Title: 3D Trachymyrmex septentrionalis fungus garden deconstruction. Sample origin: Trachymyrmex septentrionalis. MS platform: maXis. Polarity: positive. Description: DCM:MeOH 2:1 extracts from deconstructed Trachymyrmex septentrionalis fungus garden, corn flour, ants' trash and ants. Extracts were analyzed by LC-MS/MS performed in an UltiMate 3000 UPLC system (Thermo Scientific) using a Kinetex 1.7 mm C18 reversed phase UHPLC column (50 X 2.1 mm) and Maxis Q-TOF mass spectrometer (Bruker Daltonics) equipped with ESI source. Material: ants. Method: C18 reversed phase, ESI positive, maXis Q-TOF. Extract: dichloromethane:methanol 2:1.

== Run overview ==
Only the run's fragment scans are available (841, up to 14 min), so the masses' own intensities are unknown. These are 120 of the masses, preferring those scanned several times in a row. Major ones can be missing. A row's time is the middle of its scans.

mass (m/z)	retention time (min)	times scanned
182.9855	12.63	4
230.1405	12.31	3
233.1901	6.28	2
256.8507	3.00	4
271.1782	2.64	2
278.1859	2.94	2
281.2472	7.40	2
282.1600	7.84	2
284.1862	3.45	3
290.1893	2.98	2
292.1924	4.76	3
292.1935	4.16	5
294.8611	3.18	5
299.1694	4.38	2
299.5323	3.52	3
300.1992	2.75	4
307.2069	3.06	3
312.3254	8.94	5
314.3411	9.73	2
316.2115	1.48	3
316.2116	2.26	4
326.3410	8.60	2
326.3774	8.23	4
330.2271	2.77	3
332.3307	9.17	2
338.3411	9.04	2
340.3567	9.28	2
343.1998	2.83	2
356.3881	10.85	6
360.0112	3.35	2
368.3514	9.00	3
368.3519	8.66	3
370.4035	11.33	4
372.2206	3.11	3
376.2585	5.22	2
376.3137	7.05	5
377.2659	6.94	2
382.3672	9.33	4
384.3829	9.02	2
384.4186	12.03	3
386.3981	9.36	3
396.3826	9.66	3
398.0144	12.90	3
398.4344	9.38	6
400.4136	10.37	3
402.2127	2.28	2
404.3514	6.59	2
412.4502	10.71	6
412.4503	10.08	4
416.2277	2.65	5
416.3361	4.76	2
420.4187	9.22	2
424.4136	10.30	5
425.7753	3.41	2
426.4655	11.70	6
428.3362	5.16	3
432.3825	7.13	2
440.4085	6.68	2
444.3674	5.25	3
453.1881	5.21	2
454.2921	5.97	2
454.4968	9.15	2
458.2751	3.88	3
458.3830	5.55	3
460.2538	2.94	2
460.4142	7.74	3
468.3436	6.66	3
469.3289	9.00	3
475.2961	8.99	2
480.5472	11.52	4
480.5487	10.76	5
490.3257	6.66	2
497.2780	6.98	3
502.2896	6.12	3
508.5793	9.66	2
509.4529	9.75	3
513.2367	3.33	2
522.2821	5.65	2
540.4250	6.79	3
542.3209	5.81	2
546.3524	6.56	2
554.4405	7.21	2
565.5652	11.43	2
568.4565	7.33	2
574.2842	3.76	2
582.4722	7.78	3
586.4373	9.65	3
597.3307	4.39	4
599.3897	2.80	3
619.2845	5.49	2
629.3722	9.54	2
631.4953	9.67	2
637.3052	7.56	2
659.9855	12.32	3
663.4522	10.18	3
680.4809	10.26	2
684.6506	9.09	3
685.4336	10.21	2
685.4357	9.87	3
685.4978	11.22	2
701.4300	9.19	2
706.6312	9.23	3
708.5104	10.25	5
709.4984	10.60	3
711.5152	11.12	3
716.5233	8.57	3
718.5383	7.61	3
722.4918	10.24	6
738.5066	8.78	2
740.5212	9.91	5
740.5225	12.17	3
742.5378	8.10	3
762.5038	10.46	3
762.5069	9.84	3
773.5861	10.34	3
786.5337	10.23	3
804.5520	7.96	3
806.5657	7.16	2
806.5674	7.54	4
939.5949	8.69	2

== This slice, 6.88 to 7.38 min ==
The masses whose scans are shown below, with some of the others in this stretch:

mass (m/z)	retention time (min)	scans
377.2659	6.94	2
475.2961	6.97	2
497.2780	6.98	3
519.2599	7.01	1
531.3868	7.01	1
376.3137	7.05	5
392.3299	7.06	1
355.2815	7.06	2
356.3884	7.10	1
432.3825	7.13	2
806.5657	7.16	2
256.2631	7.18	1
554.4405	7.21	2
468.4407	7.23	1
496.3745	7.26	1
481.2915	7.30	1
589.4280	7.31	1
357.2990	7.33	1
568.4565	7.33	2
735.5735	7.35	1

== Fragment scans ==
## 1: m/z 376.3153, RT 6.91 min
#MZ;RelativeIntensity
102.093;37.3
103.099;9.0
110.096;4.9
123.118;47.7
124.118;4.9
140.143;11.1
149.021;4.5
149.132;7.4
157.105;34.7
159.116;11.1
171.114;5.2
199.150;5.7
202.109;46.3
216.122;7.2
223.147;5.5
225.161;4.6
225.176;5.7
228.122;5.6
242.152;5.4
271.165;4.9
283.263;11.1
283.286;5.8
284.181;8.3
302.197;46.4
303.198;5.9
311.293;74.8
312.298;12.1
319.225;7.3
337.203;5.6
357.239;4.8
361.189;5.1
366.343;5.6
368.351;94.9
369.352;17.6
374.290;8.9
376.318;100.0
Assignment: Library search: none. Formula: undetermined. By mass alone: 140.143 C9H18N+, 123.118 C9H15+, 110.096 C7H12N+.

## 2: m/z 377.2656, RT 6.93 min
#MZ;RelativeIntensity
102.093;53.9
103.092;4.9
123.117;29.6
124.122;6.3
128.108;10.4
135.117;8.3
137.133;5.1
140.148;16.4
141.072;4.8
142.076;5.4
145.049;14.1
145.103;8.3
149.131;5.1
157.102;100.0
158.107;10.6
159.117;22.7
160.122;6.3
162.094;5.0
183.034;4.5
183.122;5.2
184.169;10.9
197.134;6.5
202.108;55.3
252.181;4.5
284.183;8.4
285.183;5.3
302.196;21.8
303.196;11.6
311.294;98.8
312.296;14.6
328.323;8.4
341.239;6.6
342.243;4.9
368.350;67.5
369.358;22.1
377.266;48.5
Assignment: Ion formula probably C21H38NaO4+. Another ion of the same compound would help confirm this. Some main peaks are unassigned, so the spectrum may be mixed.

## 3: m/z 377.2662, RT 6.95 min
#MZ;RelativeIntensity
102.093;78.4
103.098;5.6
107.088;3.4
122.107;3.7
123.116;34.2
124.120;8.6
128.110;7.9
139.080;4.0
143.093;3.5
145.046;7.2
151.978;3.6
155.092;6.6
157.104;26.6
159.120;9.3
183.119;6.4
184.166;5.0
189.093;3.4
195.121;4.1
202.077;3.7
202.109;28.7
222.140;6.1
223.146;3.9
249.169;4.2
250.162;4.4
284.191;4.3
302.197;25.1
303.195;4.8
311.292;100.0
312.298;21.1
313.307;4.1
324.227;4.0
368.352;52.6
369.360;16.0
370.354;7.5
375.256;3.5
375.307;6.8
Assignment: Ion formula probably C21H38NaO4+. Another ion of the same compound would help confirm this. Some main peaks are unassigned, so the spectrum may be mixed.

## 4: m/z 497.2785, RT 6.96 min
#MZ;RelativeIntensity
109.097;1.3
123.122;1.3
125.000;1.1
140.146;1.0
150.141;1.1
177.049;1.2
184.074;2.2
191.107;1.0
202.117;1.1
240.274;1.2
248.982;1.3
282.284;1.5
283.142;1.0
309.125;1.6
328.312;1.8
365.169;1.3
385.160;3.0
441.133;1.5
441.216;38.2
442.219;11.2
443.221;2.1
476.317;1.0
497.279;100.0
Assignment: [M+H]+ of C24H40N4O5S; best candidate, uncertain: Cc1c(C)c(S(=O)(=O)NC(N)=NCCCC(N)C(=O)OC(C)(C)C)c(C)c2c1OC(C)(C)CC2. This scan alone may not settle the call.
Fragment ions: 309.125: C10H21N4O5S+ loss of C14H20; 441.216: C20H33N4O5S+ loss of C4H8; 497.279: C24H41N4O5S+ (precursor)
Chance of each structure for C24H40N4O5S [M+H]+: Cc1c(C)c(S(=O)(=O)NC(N)=NCCCC(N)C(=O)OC(C)(C)C)c(C)c2c1OC(C)(C)CC2 54%; other 46%

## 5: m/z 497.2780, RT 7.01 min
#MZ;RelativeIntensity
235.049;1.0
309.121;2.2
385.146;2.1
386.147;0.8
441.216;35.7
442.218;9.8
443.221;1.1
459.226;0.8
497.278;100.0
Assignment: [M+H]+ of C24H40N4O5S; best candidate, uncertain: Cc1c(C)c(S(=O)(=O)NC(N)=NCCCC(N)C(=O)OC(C)(C)C)c(C)c2c1OC(C)(C)CC2. This scan alone may not settle the call.
Fragment ions: 309.121: C13H17N4O5+ loss of C11H24S; 441.216: C20H33N4O5S+ loss of C4H8; 497.278: C24H41N4O5S+ (precursor)
Chance of each structure for C24H40N4O5S [M+H]+: Cc1c(C)c(S(=O)(=O)NC(N)=NCCCC(N)C(=O)OC(C)(C)C)c(C)c2c1OC(C)(C)CC2 54%; other 46%

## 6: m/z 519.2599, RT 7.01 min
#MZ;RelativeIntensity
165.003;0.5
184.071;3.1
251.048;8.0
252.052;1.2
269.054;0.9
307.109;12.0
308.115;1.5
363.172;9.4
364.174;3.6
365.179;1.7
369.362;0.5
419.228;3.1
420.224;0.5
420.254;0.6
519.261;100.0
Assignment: Comes out with scan 4, and together they fit one molecule, C24H40N4O5S, as [M+H]+ there and [M+Na]+ here. That would make the ion C24H40N4NaO5S+.

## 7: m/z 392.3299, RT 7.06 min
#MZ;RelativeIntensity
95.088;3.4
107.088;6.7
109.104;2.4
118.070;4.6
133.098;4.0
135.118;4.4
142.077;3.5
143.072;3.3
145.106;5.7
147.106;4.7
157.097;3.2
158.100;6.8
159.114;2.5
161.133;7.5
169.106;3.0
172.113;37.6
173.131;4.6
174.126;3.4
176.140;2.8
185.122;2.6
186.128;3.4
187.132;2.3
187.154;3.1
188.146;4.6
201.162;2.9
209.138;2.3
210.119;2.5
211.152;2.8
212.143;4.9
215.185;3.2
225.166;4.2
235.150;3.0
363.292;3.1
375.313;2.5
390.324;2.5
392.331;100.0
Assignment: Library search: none. Candidate ion formulas, none certain: C28H42N+ 0.29. By mass alone: 172.113 C12H14N+, 161.133 C12H17+, 135.118 C10H15+.

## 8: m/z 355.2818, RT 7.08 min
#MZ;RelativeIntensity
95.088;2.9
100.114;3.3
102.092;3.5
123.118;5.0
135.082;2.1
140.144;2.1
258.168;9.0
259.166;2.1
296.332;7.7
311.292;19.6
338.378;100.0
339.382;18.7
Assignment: Ion formula probably C21H39O4+. This scan alone may not settle the call. Some main peaks are unassigned, so the spectrum may be mixed.

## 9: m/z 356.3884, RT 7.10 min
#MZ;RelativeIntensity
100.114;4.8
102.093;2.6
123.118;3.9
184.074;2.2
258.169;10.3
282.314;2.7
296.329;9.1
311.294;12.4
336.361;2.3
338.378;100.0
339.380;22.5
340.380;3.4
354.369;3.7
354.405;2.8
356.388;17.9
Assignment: Likely formula C23H49NO ([M+H]+, ion C23H50NO+). This scan alone may not settle the call.
Fragment ions: 338.378: C23H48N+ loss of H2O; 356.388: C23H50NO+ (precursor)
Chance of each structure for C23H49NO [M+H]+: 1-(icosylamino)propan-2-ol, CCCCCCCCCCCCCCCCCCCCNCC(C)O 12%; 1-aminotricosan-2-ol, CCCCCCCCCCCCCCCCCCCCCC(O)CN 3%; other 85%

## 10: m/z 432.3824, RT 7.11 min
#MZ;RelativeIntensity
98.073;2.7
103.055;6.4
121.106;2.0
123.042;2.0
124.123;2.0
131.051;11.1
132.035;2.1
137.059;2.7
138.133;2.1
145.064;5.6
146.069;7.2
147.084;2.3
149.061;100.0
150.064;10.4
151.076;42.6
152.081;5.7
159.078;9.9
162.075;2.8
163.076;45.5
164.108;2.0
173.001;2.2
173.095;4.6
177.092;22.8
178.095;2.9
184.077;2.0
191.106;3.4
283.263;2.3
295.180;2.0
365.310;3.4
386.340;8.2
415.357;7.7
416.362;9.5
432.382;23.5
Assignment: Ion formula probably C28H50NO2+.
Fragment ions: 103.055: C8H7+; 131.051: C9H7O+; 145.064: C10H9O+; 151.076: C9H11O2+; 163.076: C10H11O2+; 177.092: C11H13O2+; 415.357: C28H47O2+ loss of NH3; 432.382: C28H50NO2+ (precursor)

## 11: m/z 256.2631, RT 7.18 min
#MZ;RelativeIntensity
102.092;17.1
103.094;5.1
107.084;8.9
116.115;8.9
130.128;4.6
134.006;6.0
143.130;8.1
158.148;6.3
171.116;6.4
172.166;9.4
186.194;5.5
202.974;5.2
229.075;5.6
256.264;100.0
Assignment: Ion formula probably C16H34NO+.

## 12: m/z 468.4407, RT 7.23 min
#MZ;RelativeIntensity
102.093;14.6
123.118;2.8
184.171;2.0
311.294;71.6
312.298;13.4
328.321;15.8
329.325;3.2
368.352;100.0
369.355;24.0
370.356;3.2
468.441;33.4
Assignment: Tentatively CCCCCCCCCCCCCCCCCC(=O)OCCN1C(C)(C)CC(O)CC1(C)C or a related isomer (C29H57NO3, [M+H]+). Likely class: Fatty Acyls.
Fragment ions: 311.294: C20H39O2+ loss of C9H19NO; 328.321: C20H42NO2+ loss of C9H16O; 368.352: C23H46NO2+ loss of C6H12O; 468.441: C29H58NO3+ (precursor)

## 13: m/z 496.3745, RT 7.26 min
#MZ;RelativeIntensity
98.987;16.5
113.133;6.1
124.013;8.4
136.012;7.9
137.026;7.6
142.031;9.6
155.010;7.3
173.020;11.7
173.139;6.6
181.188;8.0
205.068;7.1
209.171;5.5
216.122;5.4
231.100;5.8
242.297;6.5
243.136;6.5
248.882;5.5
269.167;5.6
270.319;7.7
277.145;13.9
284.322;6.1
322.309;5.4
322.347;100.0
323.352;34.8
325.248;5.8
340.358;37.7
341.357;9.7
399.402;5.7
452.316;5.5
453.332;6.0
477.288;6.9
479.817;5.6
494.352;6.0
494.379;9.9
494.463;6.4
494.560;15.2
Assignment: Ion formula probably C25H55NO6P+.
Fragment ions: 113.133: C8H17+; 155.010: C3H8O5P+; 231.100: C7H20O6P+; 243.136: C9H24O5P+; 322.347: C22H44N+; 340.358: C22H46NO+ loss of C3H9O5P; 452.316: C22H47NO6P+ loss of C3H8; 453.332: C23H50O6P+ loss of C2H5N

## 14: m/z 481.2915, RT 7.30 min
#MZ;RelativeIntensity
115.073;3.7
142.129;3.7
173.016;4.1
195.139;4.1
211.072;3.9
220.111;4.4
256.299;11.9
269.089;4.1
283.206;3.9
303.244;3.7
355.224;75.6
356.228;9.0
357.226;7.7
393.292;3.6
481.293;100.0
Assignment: Likely formula C28H42O5 ([M+Na]+, ion C28H42NaO5+).
Fragment ions: 195.139: C12H19O2+; 211.072: C12H12NaO2+; 355.224: C21H32NaO3+ loss of C7H10O2; 481.293: C28H42NaO5+ (precursor)

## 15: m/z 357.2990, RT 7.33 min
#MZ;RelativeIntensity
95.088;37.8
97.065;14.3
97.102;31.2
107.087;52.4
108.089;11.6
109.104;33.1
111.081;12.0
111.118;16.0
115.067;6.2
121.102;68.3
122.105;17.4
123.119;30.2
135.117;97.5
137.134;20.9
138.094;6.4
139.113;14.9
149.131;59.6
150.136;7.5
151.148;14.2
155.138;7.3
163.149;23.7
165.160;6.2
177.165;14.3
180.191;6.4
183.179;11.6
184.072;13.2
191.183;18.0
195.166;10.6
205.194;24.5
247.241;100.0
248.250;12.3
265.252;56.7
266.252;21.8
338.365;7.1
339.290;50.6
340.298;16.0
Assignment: Ion formula C21H41O4+; adduct and structure open.
Fragment ions: 97.065: C6H9O+; 97.102: C7H13+; 107.087: C8H11+; 111.081: C7H11O+; 111.118: C8H15+; 121.102: C9H13+; 135.117: C10H15+; 151.148: C11H19+; 163.149: C12H19+; 177.165: C13H21+; 265.252: C18H33O+ loss of C3H8O3; 339.290: C21H39O3+ loss of H2O

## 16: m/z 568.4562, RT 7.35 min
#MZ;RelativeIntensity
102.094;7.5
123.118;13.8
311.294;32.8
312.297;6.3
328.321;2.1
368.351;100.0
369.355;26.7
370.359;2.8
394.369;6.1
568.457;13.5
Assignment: Likely formula C33H61NO6 ([M+H]+, ion C33H62NO6+).
Fragment ions: 123.118: C9H15+; 311.294: C20H39O2+; 368.351: C23H46NO2+; 394.369: C25H48NO2+ loss of C8H14O4; 568.457: C33H62NO6+ (precursor)
Chance of each structure for C33H61NO6 [M+H]+: CCCCCCCCCCCCCCCCCC(=O)OCCN1C(C)(C)CC(OC(=O)CCC(=O)O)CC1(C)C (in silico) 21%; other 79%

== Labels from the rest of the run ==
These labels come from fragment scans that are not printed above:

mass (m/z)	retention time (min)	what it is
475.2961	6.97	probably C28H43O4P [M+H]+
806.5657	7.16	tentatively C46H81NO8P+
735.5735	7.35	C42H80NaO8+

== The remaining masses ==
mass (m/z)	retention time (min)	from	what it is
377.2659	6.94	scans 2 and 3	tentatively C21H38NaO4+ (the spectrum may be mixed)
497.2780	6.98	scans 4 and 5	tentatively Cc1c(C)c(S(=O)(=O)NC(N)=NCCCC(N)C(=O)OC(C)(C)C)c(C)c2c1OC(C)(C)CC2, C24H40N4O5S [M+H]+
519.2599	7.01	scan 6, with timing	probably [M+Na]+ of the molecule that gives 497.2780 (C24H40N4O5S)
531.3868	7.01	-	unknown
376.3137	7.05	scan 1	unknown
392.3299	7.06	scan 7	unknown
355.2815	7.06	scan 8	tentatively C21H39O4+ (the spectrum may be mixed)
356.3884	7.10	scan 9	probably C23H49NO [M+H]+
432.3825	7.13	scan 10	tentatively C28H50NO2+
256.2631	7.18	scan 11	tentatively C16H34NO+
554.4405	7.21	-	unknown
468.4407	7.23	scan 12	tentatively CCCCCCCCCCCCCCCCCC(=O)OCCN1C(C)(C)CC(O)CC1(C)C or an isomer, C29H57NO3 [M+H]+, usually a lab contaminant
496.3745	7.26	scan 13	tentatively C25H55NO6P+
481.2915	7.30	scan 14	probably C28H42O5 [M+Na]+
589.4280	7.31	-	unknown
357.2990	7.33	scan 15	C21H41O4+
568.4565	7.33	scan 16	probably C33H61NO6 [M+H]+

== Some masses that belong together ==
- At 6.98 min, 2 masses probably come from one molecule, tentatively Cc1c(C)c(S(=O)(=O)NC(N)=NCCCC(N)C(=O)OC(C)(C)C)c(C)c2c1OC(C)(C)CC2 (C24H40N4O5S): 497.2780 [M+H]+ and 519.2599 [M+Na]+.